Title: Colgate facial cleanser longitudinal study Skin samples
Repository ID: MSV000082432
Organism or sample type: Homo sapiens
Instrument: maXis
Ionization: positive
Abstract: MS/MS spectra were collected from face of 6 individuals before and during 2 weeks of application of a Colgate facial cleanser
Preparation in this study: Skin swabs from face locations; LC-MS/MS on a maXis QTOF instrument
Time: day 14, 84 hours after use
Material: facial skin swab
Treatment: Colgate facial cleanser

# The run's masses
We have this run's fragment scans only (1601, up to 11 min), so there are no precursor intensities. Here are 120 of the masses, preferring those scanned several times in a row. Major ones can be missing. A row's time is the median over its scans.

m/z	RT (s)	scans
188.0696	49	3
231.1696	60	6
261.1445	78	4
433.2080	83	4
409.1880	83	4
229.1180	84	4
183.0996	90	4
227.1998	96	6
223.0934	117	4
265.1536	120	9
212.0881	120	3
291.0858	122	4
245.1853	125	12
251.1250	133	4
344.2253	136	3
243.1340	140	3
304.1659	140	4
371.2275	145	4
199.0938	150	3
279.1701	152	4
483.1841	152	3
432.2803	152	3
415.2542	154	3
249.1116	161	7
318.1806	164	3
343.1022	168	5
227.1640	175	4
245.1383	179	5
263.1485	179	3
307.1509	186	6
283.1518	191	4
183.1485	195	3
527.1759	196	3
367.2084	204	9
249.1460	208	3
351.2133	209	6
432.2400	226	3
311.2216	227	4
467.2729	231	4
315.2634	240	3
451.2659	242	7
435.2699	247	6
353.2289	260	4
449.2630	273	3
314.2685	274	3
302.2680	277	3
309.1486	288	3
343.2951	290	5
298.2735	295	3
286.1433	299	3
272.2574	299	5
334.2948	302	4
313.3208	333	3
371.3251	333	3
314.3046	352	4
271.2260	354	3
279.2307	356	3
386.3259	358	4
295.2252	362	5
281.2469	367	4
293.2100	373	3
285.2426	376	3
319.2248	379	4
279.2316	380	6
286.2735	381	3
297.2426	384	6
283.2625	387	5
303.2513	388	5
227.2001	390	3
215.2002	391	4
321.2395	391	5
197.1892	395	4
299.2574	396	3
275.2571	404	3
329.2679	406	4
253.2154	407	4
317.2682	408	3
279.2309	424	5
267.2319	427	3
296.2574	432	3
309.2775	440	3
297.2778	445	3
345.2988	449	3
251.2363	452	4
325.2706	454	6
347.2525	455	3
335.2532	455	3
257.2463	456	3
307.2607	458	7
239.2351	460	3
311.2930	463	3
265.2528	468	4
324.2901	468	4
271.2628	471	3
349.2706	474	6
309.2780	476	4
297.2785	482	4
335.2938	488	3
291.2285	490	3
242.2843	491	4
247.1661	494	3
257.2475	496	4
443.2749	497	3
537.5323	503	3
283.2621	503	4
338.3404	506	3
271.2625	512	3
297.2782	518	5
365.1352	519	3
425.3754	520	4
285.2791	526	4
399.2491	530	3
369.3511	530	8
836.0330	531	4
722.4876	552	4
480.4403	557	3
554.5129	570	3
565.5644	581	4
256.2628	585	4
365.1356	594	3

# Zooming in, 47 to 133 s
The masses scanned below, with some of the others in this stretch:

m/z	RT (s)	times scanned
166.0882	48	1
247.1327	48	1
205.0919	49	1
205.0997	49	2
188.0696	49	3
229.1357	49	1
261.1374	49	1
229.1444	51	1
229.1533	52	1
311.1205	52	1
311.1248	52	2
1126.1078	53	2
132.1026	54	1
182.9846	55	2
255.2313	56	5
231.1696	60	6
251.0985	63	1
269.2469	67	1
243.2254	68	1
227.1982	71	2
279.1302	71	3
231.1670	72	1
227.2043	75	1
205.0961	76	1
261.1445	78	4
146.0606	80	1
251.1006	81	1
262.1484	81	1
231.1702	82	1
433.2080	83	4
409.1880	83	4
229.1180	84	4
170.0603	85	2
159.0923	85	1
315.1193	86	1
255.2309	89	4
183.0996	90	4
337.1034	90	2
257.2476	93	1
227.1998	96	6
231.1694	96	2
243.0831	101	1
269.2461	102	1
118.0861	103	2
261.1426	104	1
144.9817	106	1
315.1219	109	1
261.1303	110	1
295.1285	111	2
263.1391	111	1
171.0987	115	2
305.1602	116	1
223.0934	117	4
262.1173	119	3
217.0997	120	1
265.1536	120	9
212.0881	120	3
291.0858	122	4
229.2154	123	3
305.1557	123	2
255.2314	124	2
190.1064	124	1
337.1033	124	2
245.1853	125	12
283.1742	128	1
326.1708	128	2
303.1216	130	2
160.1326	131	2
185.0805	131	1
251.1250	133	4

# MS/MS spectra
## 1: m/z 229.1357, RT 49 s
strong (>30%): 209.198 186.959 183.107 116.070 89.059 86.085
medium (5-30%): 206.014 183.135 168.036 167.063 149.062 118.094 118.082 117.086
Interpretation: No annotation.

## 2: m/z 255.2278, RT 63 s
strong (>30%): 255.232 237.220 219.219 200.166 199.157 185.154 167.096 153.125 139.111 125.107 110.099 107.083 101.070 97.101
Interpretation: Not annotated.

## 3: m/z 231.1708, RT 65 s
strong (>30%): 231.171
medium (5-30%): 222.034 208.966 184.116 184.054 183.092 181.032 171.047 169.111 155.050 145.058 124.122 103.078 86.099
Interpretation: Tentative composition C11H23N2O3+. This scan alone may not settle the call.

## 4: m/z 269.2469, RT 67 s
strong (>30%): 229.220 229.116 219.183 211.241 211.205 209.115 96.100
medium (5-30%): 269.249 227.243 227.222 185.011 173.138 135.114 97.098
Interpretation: Tentative composition C17H33O2+. Some main peaks are unassigned, so the spectrum may be mixed.

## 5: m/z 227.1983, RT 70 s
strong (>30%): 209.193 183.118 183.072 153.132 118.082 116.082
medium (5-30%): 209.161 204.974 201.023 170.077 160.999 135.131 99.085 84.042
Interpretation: The ion is C14H27O2+. This scan alone may not settle the call. Some main peaks are unassigned, so the spectrum may be mixed.

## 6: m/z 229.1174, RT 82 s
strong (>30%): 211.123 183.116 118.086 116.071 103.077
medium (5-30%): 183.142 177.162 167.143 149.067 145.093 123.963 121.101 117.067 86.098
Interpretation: Fragments with one fitting formula: 118.086 C5H12NO2+, 116.071 C5H10NO2+.

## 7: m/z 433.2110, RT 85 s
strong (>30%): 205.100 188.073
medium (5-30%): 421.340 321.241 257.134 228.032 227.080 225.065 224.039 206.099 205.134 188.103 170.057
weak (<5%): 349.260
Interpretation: C21H29N4O6+; most likely C21H28N4O6 as [M+H]+. No structure assigned. This scan alone may not settle the call.
Annotated peaks: 188.103 C7H14N3O3+; 205.100 C16H13+; 205.134 C12H17N2O+; 225.065 C13H9N2O2+; 227.080 C13H11N2O2+

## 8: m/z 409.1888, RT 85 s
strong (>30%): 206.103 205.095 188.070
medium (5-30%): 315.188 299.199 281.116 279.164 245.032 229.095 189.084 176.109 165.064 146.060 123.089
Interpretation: Tentative composition C22H25N4O4+. This scan alone may not settle the call.
Annotated peaks: 146.060 C9H8NO+; 165.064 C8H9N2O2+; 188.070 C11H10NO2+; 281.116 C18H17O3+ (C4H8N4O lost)

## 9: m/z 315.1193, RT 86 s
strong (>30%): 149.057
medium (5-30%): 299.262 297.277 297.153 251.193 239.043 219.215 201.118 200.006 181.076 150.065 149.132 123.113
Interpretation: Tentative composition C18H19O5+. This scan alone may not settle the call. Some main peaks are unassigned, so the spectrum may be mixed.

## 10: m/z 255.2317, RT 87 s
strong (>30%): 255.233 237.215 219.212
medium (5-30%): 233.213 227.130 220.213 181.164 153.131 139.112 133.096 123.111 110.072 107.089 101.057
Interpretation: The ion is C16H31O2+. Some main peaks are unassigned, so the spectrum may be mixed.

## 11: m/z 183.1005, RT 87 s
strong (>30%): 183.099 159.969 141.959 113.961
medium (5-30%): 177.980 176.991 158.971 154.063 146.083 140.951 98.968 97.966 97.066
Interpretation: Reads as inorganic or metal-containing ion.

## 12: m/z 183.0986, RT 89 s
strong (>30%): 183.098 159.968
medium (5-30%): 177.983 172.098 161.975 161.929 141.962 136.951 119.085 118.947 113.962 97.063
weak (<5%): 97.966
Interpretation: Reads as inorganic or metal-containing ion.

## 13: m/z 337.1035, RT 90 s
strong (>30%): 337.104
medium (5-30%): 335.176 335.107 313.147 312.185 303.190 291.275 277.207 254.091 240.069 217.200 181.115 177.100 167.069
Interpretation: Tentative composition C18H18NaO5+. Another ion of the same compound would help confirm this.

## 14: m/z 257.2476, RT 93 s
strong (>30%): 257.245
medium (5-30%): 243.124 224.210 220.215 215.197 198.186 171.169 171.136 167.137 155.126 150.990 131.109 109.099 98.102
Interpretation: Tentative composition C16H33O2+.

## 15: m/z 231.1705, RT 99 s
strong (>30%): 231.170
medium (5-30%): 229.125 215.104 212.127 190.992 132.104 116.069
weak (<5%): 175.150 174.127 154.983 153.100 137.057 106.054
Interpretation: Tentative composition C11H23N2O3+. This scan alone may not settle the call.

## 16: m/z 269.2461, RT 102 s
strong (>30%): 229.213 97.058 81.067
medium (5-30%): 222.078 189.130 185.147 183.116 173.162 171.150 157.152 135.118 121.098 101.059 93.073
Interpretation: Tentative composition C17H33O2+. This scan alone may not settle the call. Some main peaks are unassigned, so the spectrum may be mixed.

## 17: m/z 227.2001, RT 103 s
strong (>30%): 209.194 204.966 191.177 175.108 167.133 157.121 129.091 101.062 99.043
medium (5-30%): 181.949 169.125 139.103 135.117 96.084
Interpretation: C14H27O2+; most likely C14H26O2 as [M+H]+. No structure assigned. Some main peaks are unassigned, so the spectrum may be mixed.

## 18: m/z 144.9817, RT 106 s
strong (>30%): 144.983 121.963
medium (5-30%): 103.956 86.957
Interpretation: Tentative composition C5H2N2NaS+. This scan alone may not settle the call.

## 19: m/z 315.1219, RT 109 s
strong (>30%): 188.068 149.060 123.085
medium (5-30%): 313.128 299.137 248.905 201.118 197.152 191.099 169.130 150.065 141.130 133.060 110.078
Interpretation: Tentative composition C18H19O5+. This scan alone may not settle the call.

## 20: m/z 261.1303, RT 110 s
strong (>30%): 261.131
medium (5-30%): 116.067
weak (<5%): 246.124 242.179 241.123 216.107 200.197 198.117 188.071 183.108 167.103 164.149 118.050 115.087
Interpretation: Tentative composition C10H22NaO6+. Another ion of the same compound would help confirm this.

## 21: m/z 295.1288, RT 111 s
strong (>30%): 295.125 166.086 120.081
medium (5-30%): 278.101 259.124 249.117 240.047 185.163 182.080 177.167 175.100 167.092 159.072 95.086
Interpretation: Precursor loses NH3 to 278.101, C5H7NO3 to 166.086. Formula candidates: C14H19N2O5+ 0.86. Assuming C14H19N2O5+: assigned product ions: 278.101 C14H16NO5+, 182.080 C9H12NO3+, 167.092 C6H15O5+, 166.086 C9H12NO2+, 120.081 C8H10N+, 95.086 C7H11+. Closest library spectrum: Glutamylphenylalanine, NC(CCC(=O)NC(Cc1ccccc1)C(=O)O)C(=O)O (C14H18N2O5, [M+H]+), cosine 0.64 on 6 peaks; too weak to name it.

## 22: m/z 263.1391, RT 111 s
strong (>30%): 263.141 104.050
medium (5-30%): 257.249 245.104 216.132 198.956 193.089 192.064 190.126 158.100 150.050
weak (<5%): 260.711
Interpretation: Tentative composition C14H19N2O3+. This scan alone may not settle the call.
Annotated peaks: 104.050 C7H6N+ (C7H13NO3 lost); 192.064 C10H10NO3+ (C4H9N lost); 263.141 precursor

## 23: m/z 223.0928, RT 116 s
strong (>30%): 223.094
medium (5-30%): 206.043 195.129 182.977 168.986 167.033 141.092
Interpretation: Tentative composition C10H16NaO4+. This scan alone may not settle the call.

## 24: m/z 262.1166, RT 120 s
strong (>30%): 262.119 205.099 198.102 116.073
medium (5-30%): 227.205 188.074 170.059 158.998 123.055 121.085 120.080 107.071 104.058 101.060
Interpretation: Tentative composition C13H16N3O3+. This scan alone may not settle the call.

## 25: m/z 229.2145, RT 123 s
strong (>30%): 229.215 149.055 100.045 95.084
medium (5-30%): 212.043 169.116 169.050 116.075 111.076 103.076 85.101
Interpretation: Tentative composition C14H29O2+. This scan alone may not settle the call.

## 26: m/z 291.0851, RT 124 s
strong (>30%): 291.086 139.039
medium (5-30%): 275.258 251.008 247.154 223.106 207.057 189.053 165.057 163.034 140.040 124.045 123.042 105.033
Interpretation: C15H15O6+; most likely C15H14O6 as [M+H]+. No structure assigned.
Annotated peaks: 105.033 C7H5O+ (C8H10O5 lost); 139.039 C7H7O3+ (C8H8O3 lost); 189.053 C11H9O3+ (C4H6O3 lost); 291.086 precursor
Candidates for C15H14O6 [M+H]+, with the chance of each: 21% epicatechin, Oc1cc(O)c2c(c1)OC(c1ccc(O)c(O)c1)C(O)C2; 6% O=C(O)C=CC1=CCOC2Cc3c(O)cc(O)cc3OC12; 5% O=C1C=CC(C2Oc3cc(O)cc(O)c3CC2O)CC1=O; 3% 2-(3,4-dihydroxyphenyl)-3,4-dihydro-2H-chromene-3,6,7-triol, Oc1ccc(C2Oc3cc(O)c(O)cc3CC2O)cc1O; 65% not listed

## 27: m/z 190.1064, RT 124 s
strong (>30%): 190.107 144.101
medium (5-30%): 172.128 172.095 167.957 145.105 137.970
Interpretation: The ion is C8H16NO4+. Likely class: Carboxylic acids and derivatives. This scan alone may not settle the call.
Annotated peaks: 144.101 C7H14NO2+ (CH2O2 lost); 190.107 precursor

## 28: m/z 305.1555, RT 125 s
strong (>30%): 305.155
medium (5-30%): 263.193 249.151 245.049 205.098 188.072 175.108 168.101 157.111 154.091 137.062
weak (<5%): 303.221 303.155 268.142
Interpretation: Tentative composition C12H26NaO7+. Another ion of the same compound would help confirm this.

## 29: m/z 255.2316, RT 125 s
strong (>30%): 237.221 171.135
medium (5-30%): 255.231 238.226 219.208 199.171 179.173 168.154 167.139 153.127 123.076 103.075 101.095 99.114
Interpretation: A weak lead: FA 16:1, C16H30O2, [M+H]+.

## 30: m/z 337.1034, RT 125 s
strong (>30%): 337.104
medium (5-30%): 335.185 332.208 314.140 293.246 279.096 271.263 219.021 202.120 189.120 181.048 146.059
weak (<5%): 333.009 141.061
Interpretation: Tentative composition C18H18NaO5+. Another ion of the same compound would help confirm this.

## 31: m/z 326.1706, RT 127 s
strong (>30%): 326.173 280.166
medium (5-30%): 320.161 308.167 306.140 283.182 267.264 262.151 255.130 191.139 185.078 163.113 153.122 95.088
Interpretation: Tentative composition C15H24N3O5+. This scan alone may not settle the call.

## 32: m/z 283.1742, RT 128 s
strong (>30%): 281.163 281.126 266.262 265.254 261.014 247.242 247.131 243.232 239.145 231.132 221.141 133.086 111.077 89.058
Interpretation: Fragments with one fitting formula: 89.058 C4H9O2+.

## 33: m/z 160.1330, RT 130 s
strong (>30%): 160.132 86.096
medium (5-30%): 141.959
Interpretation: Tentative composition C8H18NO2+.
Annotated peaks: 86.096 C5H12N+ (C3H6O2 lost); 160.132 precursor

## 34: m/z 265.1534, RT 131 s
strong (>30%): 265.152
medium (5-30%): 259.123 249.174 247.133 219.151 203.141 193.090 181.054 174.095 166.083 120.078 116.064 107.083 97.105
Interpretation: Tentative composition C14H21N2O3+. This scan alone may not settle the call.

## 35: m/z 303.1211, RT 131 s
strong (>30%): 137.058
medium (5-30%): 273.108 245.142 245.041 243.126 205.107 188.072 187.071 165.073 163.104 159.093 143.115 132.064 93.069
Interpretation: The ion is C17H19O5+. This scan alone may not settle the call. Some main peaks are unassigned, so the spectrum may be mixed.

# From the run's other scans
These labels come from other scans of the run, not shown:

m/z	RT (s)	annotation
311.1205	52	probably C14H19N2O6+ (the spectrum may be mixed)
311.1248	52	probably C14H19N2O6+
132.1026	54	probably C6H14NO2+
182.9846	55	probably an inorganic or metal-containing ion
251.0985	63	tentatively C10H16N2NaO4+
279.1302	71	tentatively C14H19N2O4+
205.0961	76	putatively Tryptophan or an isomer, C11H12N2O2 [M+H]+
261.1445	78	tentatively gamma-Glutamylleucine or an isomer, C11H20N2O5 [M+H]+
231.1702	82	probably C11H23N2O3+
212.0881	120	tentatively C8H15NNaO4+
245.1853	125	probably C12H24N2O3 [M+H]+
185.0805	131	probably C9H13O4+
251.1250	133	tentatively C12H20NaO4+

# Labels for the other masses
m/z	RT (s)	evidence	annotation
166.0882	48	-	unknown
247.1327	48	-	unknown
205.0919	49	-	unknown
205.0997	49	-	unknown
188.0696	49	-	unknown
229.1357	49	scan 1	unknown
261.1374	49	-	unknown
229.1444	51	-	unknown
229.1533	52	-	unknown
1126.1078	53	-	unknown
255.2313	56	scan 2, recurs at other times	unknown (perhaps background, or a peak's tail)
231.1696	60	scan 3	tentatively C11H23N2O3+
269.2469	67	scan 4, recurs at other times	tentatively C17H33O2+ (the spectrum may be mixed) (perhaps background, or a peak's tail)
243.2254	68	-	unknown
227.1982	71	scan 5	probably C14H27O2+ (the spectrum may be mixed)
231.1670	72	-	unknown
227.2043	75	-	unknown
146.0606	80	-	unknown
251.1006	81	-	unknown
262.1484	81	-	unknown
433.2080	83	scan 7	probably C21H28N4O6 [M+H]+
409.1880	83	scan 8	tentatively C22H25N4O4+
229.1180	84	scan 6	unknown
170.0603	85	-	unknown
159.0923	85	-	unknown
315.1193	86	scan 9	tentatively C18H19O5+ (the spectrum may be mixed)
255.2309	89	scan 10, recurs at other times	probably C16H31O2+ (the spectrum may be mixed) (perhaps background, or a peak's tail)
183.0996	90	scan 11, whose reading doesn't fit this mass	unknown
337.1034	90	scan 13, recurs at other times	tentatively C18H18NaO5+ (perhaps background, or a peak's tail)
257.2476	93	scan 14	tentatively C16H33O2+
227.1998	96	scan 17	probably C14H26O2 [M+H]+ (the spectrum may be mixed)
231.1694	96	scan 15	tentatively C11H23N2O3+
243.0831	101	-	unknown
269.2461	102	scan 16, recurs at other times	tentatively C17H33O2+ (the spectrum may be mixed) (perhaps background, or a peak's tail)
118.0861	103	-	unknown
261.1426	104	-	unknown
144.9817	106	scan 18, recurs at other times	tentatively C5H2N2NaS+ (perhaps background, or a peak's tail)
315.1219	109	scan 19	tentatively C18H19O5+
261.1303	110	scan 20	tentatively C10H22NaO6+
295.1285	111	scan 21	unknown
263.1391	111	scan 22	tentatively C14H19N2O3+
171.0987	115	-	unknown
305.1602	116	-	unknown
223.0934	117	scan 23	tentatively C10H16NaO4+
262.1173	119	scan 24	tentatively C13H16N3O3+
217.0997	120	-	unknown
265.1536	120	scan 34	tentatively C14H21N2O3+
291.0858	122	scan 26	probably C15H14O6 [M+H]+
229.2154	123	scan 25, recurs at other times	tentatively C14H29O2+ (perhaps background, or a peak's tail)
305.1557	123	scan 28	tentatively C12H26NaO7+
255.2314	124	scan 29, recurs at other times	tentatively FA 16:1, C16H30O2 [M+H]+ (perhaps background, or a peak's tail)
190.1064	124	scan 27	probably C8H16NO4+
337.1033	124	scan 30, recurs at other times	tentatively C18H18NaO5+ (perhaps background, or a peak's tail)
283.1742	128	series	likely a PEG-type polymer or detergent, in a series with steps of C2H4O
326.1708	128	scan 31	tentatively C15H24N3O5+
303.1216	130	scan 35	probably C17H19O5+ (the spectrum may be mixed)
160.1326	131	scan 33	tentatively C8H18NO2+